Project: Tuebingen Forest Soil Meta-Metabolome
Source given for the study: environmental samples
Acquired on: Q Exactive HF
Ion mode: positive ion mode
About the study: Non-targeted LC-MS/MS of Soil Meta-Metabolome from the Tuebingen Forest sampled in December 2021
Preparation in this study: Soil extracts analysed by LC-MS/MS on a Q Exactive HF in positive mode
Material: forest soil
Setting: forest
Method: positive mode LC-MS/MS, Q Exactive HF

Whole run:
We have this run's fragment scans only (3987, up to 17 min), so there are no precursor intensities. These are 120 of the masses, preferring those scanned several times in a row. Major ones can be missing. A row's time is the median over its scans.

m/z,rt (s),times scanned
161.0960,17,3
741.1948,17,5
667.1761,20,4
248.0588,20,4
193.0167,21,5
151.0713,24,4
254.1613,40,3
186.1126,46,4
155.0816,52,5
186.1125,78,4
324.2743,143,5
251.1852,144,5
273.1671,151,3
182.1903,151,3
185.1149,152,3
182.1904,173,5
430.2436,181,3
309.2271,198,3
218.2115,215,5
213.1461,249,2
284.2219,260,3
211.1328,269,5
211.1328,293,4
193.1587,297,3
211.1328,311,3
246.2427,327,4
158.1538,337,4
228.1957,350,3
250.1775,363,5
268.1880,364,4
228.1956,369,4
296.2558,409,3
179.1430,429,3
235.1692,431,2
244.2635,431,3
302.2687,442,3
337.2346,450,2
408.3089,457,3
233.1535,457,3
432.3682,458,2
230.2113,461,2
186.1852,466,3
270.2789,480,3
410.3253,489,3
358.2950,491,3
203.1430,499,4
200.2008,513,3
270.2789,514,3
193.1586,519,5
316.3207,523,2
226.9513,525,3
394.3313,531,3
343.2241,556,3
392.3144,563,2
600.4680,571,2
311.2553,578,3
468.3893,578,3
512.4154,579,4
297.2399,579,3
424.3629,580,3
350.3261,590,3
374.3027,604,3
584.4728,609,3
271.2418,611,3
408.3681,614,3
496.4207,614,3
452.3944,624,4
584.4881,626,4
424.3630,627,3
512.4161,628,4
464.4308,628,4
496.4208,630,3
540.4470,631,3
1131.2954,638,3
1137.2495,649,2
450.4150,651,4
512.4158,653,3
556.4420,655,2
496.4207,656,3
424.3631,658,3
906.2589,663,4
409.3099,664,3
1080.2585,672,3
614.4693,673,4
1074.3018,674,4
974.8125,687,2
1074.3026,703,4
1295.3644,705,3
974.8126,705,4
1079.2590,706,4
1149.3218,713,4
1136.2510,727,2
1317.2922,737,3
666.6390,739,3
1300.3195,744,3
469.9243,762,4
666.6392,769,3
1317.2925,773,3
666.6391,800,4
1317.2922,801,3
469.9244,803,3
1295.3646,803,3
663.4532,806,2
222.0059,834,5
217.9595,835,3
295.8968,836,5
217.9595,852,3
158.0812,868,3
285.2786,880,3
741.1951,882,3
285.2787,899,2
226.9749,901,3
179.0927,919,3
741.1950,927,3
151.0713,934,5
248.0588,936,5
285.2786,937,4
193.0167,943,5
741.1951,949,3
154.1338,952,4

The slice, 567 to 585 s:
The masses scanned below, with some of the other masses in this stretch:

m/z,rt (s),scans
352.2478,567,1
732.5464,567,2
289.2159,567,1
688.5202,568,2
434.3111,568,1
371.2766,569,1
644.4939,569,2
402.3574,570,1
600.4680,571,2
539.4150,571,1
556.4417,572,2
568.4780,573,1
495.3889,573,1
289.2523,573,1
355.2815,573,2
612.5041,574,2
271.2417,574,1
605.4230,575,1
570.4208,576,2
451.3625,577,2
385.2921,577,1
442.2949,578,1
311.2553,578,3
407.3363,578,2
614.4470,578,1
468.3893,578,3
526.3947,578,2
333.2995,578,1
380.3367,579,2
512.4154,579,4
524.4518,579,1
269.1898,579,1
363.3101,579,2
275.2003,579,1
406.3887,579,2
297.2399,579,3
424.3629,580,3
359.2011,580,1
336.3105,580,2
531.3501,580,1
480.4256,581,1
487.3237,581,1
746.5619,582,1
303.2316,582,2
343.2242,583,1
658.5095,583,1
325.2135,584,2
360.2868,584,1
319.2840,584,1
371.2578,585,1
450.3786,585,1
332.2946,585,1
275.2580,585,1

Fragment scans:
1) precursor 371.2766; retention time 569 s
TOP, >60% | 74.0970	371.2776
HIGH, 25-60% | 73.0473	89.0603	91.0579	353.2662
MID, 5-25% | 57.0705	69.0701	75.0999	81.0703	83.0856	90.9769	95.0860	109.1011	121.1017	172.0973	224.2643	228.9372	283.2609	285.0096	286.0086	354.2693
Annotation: Mass differences fit H2O to 353.2662. Fragments with one fitting formula: 121.1017 C9H13+, 109.1011 C8H13+, 95.0860 C7H11+, 89.0603 C4H9O2+, 83.0856 C6H11+, 81.0703 C6H9+, 74.0970 C4H12N+, 69.0701 C5H9+, 57.0705 C4H9+. Often a marker: 89.0603 (polyethylene glycol unit); isomers are possible. No confident formula. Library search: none.

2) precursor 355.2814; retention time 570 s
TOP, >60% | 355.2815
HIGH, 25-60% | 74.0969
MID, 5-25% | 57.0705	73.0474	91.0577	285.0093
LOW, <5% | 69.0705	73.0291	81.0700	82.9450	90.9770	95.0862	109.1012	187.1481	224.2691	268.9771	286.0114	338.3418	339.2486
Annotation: Ion formula C19H40NaO4+; adduct and structure open. This ion alone may not settle the call.

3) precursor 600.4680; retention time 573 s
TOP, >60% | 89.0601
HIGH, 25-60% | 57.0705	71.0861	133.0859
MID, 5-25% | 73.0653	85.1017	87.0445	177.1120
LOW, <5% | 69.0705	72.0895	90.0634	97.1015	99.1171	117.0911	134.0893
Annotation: [M+NH4]+ of Polidocanol (C30H62O10); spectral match. CCCCCCCCCCCCOCCOCCOCCOCCOCCOCCOCCOCCOCCO Chain, branch and double-bond positions are not determined.
Fragment ions: 177.1120: C8H17O4+ | 133.0859: C6H13O3+ | 117.0911: C6H13O2+ | 99.1171: C7H15+ | 97.1015: C7H13+ | 89.0601: C4H9O2+ | 87.0445: C4H7O2+ | 85.1017: C6H13+ | 73.0653: C4H9O+ | 71.0861: C5H11+ | 69.0705: C5H9+ | 57.0705: C4H9+

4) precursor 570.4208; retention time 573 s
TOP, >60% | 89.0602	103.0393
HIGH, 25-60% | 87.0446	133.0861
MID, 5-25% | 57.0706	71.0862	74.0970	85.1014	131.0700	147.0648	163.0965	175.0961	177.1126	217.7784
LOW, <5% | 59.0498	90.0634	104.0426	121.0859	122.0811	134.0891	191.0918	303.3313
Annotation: C28H60NO10+; most likely C28H56O10 as [M+NH4]+. No structure assigned.
Candidates for C28H56O10 [M+NH4]+, with the chance of each: 0.12 CCCCCCCCCCCCOC(=O)COCCOCCOCCOCCOCCOCCOCCO (in silico) | 0.05 CCCCCCCCCCCCOCCOCCOCCOCCOCCOCCOCCOCC(=O)O | 0.83 something else
Fragment ions: 177.1126: C8H17O4+ | 175.0961: C8H15O4+ | 163.0965: C7H15O4+ | 147.0648: C6H11O4+ | 133.0861: C6H13O3+ | 131.0700: C6H11O3+ | 103.0393: C4H7O3+ | 89.0602: C4H9O2+ | 87.0446: C4H7O2+ | 85.1014: C6H13+ | 71.0862: C5H11+ | 59.0498: C3H7O+ | 57.0706: C4H9+

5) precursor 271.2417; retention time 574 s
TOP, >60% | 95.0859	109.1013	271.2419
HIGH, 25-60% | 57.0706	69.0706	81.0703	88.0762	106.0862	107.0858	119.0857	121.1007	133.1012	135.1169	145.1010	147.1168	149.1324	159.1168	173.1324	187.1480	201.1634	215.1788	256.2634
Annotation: Mass differences fit C4H8 to 215.1788. Fragments with one fitting formula: 159.1168 C12H15+, 147.1168 C11H15+, 135.1169 C10H15+, 133.1012 C10H13+, 119.0857 C9H11+, 109.1013 C8H13+, 107.0858 C8H11+, 95.0859 C7H11+, 81.0703 C6H9+. No confident formula. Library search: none.

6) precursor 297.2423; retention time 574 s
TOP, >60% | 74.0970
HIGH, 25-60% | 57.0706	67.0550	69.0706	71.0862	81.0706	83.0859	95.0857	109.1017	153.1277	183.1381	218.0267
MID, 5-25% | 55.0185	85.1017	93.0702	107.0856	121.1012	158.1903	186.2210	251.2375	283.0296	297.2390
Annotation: Ion formula C18H33O3+; adduct and structure open. This scan alone may not settle the call.
Fragment ions: 251.2375: C17H31O+ | 183.1381: C11H19O2+ | 153.1277: C10H17O+ | 121.1012: C9H13+ | 109.1017: C8H13+ | 107.0856: C8H11+ | 95.0857: C7H11+ | 93.0702: C7H9+ | 85.1017: C6H13+ | 83.0859: C6H11+ | 81.0706: C6H9+ | 71.0862: C5H11+ | 69.0706: C5H9+ | 67.0550: C5H7+ | 57.0706: C4H9+ | 55.0185: C3H3O+

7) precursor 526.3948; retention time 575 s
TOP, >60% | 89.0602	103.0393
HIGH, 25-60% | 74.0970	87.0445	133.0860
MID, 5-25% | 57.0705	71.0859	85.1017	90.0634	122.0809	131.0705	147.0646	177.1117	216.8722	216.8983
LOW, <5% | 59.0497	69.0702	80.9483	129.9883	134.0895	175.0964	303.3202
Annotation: Ion formula C26H56NO9+; adduct and structure open. Class: Carboxylic acids and derivatives.
Fragment ions: 177.1117: C8H17O4+ | 133.0860: C6H13O3+ | 131.0705: C6H11O3+ | 103.0393: C4H7O3+ | 89.0602: C4H9O2+ | 87.0445: C4H7O2+ | 85.1017: C6H13+ | 71.0859: C5H11+ | 59.0497: C3H7O+ | 57.0705: C4H9+

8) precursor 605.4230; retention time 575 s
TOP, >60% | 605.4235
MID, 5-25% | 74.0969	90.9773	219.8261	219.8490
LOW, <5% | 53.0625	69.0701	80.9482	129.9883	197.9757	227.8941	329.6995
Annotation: Comes out with scan 3, and the two masses fit one molecule, C30H62O10, as [M+NH4]+ there and [M+Na]+ here. That would make the ion C30H62NaO10+.

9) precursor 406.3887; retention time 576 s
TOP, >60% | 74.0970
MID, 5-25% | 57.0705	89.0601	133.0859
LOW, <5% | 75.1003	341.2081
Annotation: Ion formula probably C23H52NO4+.
Fragment ions: 57.0705: C4H9+

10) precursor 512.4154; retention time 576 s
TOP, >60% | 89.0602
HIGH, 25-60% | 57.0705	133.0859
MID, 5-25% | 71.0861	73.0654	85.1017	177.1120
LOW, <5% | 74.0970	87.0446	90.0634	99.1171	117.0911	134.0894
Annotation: [M+NH4]+ of C26H54O8; a weak lead is Dodecylheptaglycol, CCCCCCCCCCCCOCCOCCOCCOCCOCCOCCOCCO or something close to it.
Fragment ions: 177.1120: C8H17O4+ | 133.0859: C6H13O3+ | 89.0602: C4H9O2+ | 85.1017: C6H13+ | 73.0654: C4H9O+ | 71.0861: C5H11+ | 57.0705: C4H9+

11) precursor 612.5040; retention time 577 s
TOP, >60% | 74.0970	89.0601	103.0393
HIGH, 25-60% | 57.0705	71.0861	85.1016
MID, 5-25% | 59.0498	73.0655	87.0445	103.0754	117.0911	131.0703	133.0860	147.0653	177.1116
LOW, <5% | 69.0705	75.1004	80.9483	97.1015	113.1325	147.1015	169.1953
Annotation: Ion formula probably C32H70NO9+. Class: Organooxygen compounds.
Fragment ions: 147.0653: C6H11O4+ | 131.0703: C6H11O3+ | 117.0911: C6H13O2+ | 103.0754: C5H11O2+ | 103.0393: C4H7O3+ | 97.1015: C7H13+ | 87.0445: C4H7O2+ | 85.1016: C6H13+ | 73.0655: C4H9O+ | 71.0861: C5H11+ | 69.0705: C5H9+ | 59.0498: C3H7O+ | 57.0705: C4H9+

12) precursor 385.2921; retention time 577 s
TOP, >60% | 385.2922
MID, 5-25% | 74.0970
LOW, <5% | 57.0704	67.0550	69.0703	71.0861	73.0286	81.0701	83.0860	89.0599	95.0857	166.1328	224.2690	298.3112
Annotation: Ion formula probably C20H42NaO5+. This ion alone may not settle the call.

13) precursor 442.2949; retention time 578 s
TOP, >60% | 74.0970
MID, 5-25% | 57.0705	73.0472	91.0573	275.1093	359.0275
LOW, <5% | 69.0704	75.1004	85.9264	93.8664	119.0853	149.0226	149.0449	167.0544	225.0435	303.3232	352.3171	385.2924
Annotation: Fragments with one fitting formula: 74.0970 C4H12N+, 57.0705 C4H9+. Candidate ion formulas, none certain: C27H40NO4+, score 0.35. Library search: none.

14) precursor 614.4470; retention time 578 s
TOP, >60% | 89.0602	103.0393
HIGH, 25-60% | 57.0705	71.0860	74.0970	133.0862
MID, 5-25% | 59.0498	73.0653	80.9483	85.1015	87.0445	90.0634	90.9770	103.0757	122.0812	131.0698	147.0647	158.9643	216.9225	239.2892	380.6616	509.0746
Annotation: Ion formula probably C30H64NO11+. This spectrum alone may not be enough to confirm it.
Fragment ions: 147.0647: C6H11O4+ | 133.0862: C6H13O3+ | 131.0698: C6H11O3+ | 103.0757: C5H11O2+ | 103.0393: C4H7O3+ | 89.0602: C4H9O2+ | 87.0445: C4H7O2+ | 85.1015: C6H13+ | 73.0653: C4H9O+ | 71.0860: C5H11+ | 59.0498: C3H7O+ | 57.0705: C4H9+

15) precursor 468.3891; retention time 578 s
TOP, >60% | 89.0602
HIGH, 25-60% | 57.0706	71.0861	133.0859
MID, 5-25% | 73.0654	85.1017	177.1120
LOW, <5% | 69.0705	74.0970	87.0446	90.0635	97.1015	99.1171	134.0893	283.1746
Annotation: [M+NH4]+ of C24H50O7; a weak lead is Hexaethylene glycol monododecyl ether, CCCCCCCCCCCCOCCOCCOCCOCCOCCOCCO or something close to it. Class: Organooxygen compounds.
Fragment ions: 85.1017: C6H13+ | 73.0654: C4H9O+ | 71.0861: C5H11+ | 57.0706: C4H9+

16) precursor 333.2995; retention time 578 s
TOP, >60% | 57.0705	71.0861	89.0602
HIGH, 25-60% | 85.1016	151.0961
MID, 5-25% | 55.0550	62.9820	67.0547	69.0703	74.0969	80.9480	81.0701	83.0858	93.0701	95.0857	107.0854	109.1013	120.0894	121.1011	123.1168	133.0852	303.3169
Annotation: [M+H]+ of C19H40O4; a weak lead is 2-[2-(2-tridecoxyethoxy)ethoxy]ethanol, CCCCCCCCCCCCCOCCOCCOCCO or something close to it.
Candidates for C19H40O4 [M+H]+, with the chance of each: 0.37 2-[2-(2-tridecoxyethoxy)ethoxy]ethanol, CCCCCCCCCCCCCOCCOCCOCCO | 0.63 something else
Fragment ions: 151.0961: C6H15O4+ | 123.1168: C9H15+ | 121.1011: C9H13+ | 109.1013: C8H13+ | 107.0854: C8H11+ | 95.0857: C7H11+ | 93.0701: C7H9+ | 85.1016: C6H13+ | 83.0858: C6H11+ | 81.0701: C6H9+ | 71.0861: C5H11+ | 69.0703: C5H9+ | 67.0547: C5H7+ | 57.0705: C4H9+ | 55.0550: C4H7+

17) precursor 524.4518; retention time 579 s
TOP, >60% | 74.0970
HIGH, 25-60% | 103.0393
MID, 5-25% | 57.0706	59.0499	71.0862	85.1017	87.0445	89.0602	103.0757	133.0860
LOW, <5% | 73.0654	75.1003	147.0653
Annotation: Ion formula C28H62NO7+; adduct and structure open. This scan alone may not settle the call.
Fragment ions: 103.0757: C5H11O2+ | 103.0393: C4H7O3+ | 87.0445: C4H7O2+ | 85.1017: C6H13+ | 71.0862: C5H11+ | 59.0499: C3H7O+ | 57.0706: C4H9+

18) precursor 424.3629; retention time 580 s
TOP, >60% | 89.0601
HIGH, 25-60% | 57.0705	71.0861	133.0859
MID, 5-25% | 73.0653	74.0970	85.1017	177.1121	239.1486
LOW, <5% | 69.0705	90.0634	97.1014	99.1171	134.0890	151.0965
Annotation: [M+NH4]+ of C22H46O6; a weak lead is Laureth-5, CCCCCCCCCCCCOCCOCCOCCOCCOCCO or something close to it.
Fragment ions: 239.1486: C10H23O6+ | 85.1017: C6H13+ | 73.0653: C4H9O+ | 71.0861: C5H11+ | 57.0705: C4H9+

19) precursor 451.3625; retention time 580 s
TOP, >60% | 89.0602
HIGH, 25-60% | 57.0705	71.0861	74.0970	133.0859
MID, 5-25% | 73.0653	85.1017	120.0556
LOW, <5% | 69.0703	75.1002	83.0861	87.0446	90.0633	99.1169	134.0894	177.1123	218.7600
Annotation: Comes out with scan 15, and the two masses fit one molecule, C24H50O7, as [M+NH4]+ there and [M+H]+ here. [M+H]+ of C24H50O7; a weak lead is Hexaethylene glycol monododecyl ether, CCCCCCCCCCCCOCCOCCOCCOCCOCCOCCO or something close to it. Class: Organooxygen compounds.
Fragment ions: 87.0446: C4H7O2+ | 85.1017: C6H13+ | 73.0653: C4H9O+ | 71.0861: C5H11+ | 57.0705: C4H9+

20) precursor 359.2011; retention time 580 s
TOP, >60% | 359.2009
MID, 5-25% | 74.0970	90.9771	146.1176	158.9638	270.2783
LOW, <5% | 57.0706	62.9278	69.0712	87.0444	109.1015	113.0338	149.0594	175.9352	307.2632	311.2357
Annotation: Fragments with one fitting formula: 146.1176 C7H16NO2+, 109.1015 C8H13+, 87.0444 C4H7O2+, 74.0970 C4H12N+. No confident formula. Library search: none.

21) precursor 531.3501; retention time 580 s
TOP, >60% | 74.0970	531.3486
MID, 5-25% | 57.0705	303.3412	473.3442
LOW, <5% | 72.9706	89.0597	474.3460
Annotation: Ion formula C26H52NaO9+; adduct and structure open. This ion alone may not settle the call.

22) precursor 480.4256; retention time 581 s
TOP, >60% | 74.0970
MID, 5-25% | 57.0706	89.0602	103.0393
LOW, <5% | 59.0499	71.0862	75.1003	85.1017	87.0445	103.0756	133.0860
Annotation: Ion formula probably C26H58NO6+. Class: Organooxygen compounds.
Fragment ions: 103.0393: C4H7O3+ | 71.0862: C5H11+ | 57.0706: C4H9+

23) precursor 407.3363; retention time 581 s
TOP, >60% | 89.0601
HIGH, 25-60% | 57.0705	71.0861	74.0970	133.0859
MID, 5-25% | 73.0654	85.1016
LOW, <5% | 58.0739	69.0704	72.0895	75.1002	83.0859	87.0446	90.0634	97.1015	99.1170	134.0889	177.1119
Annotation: Comes out with scan 18, and the two masses fit one molecule, C22H46O6, as [M+NH4]+ there and [M+H]+ here. [M+H]+ of C22H46O6; probably Laureth-5, CCCCCCCCCCCCOCCOCCOCCOCCOCCO or a near isomer. Class: Organooxygen compounds.
Fragment ions: 85.1016: C6H13+ | 73.0654: C4H9O+ | 71.0861: C5H11+ | 57.0705: C4H9+

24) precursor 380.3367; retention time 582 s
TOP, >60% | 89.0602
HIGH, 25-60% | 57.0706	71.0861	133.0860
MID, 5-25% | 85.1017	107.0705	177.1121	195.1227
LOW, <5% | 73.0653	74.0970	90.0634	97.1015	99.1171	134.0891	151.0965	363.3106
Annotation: [M+NH4]+ of C20H42O5; probably 3,6,9,12-Tetraoxatetracosan-1-ol, CCCCCCCCCCCCOCCOCCOCCOCCO or a near isomer.
Fragment ions: 195.1227: C8H19O5+ | 151.0965: C6H15O4+ | 107.0705: C4H11O3+ | 85.1017: C6H13+ | 73.0653: C4H9O+ | 71.0861: C5H11+ | 57.0706: C4H9+

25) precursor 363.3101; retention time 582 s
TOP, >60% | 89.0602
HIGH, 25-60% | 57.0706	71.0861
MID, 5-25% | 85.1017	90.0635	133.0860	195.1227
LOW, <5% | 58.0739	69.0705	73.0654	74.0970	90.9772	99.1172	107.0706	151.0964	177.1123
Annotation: Elutes with scan 24, and the two masses fit one molecule, C20H42O5, as [M+NH4]+ there and [M+H]+ here. [M+H]+ of C20H42O5; a weak lead is 3,6,9,12-Tetraoxatetracosan-1-ol, CCCCCCCCCCCCOCCOCCOCCOCCO or something close to it.
Fragment ions: 195.1227: C8H19O5+ | 85.1017: C6H13+ | 71.0861: C5H11+ | 57.0706: C4H9+

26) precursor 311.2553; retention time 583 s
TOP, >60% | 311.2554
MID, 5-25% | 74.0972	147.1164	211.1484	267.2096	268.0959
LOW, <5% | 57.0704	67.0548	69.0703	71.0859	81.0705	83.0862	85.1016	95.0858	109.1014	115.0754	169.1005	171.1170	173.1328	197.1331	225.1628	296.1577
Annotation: Ion formula C17H36NaO3+; adduct and structure open. This ion alone may not settle the call.

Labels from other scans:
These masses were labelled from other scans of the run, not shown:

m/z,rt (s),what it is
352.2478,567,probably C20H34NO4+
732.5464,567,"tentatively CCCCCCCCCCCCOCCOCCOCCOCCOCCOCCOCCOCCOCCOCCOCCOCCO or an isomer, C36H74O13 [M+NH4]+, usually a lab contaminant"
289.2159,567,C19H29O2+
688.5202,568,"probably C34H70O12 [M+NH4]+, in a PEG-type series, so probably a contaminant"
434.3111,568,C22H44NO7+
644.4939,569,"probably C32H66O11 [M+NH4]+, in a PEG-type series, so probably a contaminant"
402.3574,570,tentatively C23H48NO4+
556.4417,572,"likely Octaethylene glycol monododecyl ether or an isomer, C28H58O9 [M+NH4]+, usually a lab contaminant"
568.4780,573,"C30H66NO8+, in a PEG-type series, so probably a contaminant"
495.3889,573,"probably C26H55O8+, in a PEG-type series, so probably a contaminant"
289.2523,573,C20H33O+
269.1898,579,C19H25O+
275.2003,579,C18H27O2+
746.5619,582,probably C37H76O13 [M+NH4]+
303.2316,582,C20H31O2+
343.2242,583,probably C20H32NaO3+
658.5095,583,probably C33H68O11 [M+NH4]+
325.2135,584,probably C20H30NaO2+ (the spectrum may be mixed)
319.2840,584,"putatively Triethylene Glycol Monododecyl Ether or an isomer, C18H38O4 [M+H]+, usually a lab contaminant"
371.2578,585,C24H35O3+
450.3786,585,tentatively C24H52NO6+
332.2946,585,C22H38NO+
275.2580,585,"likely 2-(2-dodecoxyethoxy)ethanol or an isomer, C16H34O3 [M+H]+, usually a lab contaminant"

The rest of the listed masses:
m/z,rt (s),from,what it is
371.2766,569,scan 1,no label
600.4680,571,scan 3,"putatively Polidocanol or an isomer, C30H62O10 [M+NH4]+, usually a lab contaminant"
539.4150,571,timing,"probably [M+H]+ of the molecule that gives 556.4417 (likely Octaethylene glycol monododecyl ether or an isomer), usually a lab contaminant"
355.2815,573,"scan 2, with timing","probably [M+Na]+ of the molecule that gives 333.2995 (tentatively 2-[2-(2-tridecoxyethoxy)ethoxy]ethanol or an isomer), usually a lab contaminant"
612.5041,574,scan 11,"tentatively C32H70NO9+, in a PEG-type series, so probably a contaminant"
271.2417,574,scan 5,no label
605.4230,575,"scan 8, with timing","probably [M+Na]+ of the molecule that gives 600.4680 (putatively Polidocanol or an isomer), usually a lab contaminant"
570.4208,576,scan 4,probably C28H56O10 [M+NH4]+
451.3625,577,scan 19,"tentatively Hexaethylene glycol monododecyl ether or an isomer, C24H50O7 [M+H]+, usually a lab contaminant"
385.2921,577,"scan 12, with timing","probably [M+Na]+ of the molecule that gives 380.3367 (likely 3,6,9,12-Tetraoxatetracosan-1-ol or an isomer), usually a lab contaminant"
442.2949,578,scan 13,no label
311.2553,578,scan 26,probably C17H36NaO3+
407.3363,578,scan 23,"likely Laureth-5 or an isomer, C22H46O6 [M+H]+, usually a lab contaminant"
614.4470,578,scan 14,tentatively C30H64NO11+
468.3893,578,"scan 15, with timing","probably [M+NH4]+ of the molecule that gives 451.3625 (tentatively Hexaethylene glycol monododecyl ether or an isomer), usually a lab contaminant"
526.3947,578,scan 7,C26H56NO9+
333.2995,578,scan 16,"tentatively 2-[2-(2-tridecoxyethoxy)ethoxy]ethanol or an isomer, C19H40O4 [M+H]+, usually a lab contaminant"
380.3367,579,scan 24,"likely 3,6,9,12-Tetraoxatetracosan-1-ol or an isomer, C20H42O5 [M+NH4]+, usually a lab contaminant"
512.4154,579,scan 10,"tentatively Dodecylheptaglycol or an isomer, C26H54O8 [M+NH4]+, usually a lab contaminant"
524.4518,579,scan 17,"probably C28H62NO7+, in a PEG-type series, so probably a contaminant"
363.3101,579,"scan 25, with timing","probably [M+H]+ of the molecule that gives 380.3367 (likely 3,6,9,12-Tetraoxatetracosan-1-ol or an isomer), usually a lab contaminant"
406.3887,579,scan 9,"tentatively C23H52NO4+, in a PEG-type series, so probably a contaminant"
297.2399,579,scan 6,probably C18H33O3+
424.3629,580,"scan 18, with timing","probably [M+NH4]+ of the molecule that gives 407.3363 (likely Laureth-5 or an isomer), usually a lab contaminant"
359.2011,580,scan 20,no label
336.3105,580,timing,"probably [M+NH4]+ of the molecule that gives 319.2840 (putatively Triethylene Glycol Monododecyl Ether or an isomer), usually a lab contaminant"
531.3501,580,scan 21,probably C26H52NaO9+
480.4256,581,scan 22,"tentatively C26H58NO6+, in a PEG-type series, so probably a contaminant"
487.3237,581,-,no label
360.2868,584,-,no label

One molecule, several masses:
- At 571 s, 2 masses probably come from one molecule, putatively Polidocanol or an isomer (C30H62O10), usually a lab contaminant: 600.4680 [M+NH4]+ and 605.4230 [M+Na]+.
- At 572 s, 2 masses probably come from one molecule, likely Octaethylene glycol monododecyl ether or an isomer (C28H58O9), usually a lab contaminant: 556.4417 [M+NH4]+ and 539.4150 [M+H]+.
- At 577 s, 2 masses probably come from one molecule, tentatively Hexaethylene glycol monododecyl ether or an isomer (C24H50O7), usually a lab contaminant: 451.3625 [M+H]+ and 468.3893 [M+NH4]+.
- At 578 s, 2 masses probably come from one molecule, likely Laureth-5 or an isomer (C22H46O6), usually a lab contaminant: 407.3363 [M+H]+ and 424.3629 [M+NH4]+.
- At 578 s, 2 masses probably come from one molecule, tentatively 2-[2-(2-tridecoxyethoxy)ethoxy]ethanol or an isomer (C19H40O4), usually a lab contaminant: 333.2995 [M+H]+ and 355.2815 [M+Na]+.
- At 579 s, 3 masses probably come from one molecule, likely 3,6,9,12-Tetraoxatetracosan-1-ol or an isomer (C20H42O5), usually a lab contaminant: 380.3367 [M+NH4]+, 363.3101 [M+H]+ and 385.2921 [M+Na]+.
- At 584 s, 2 masses probably come from one molecule, putatively Triethylene Glycol Monododecyl Ether or an isomer (C18H38O4), usually a lab contaminant: 319.2840 [M+H]+ and 336.3105 [M+NH4]+.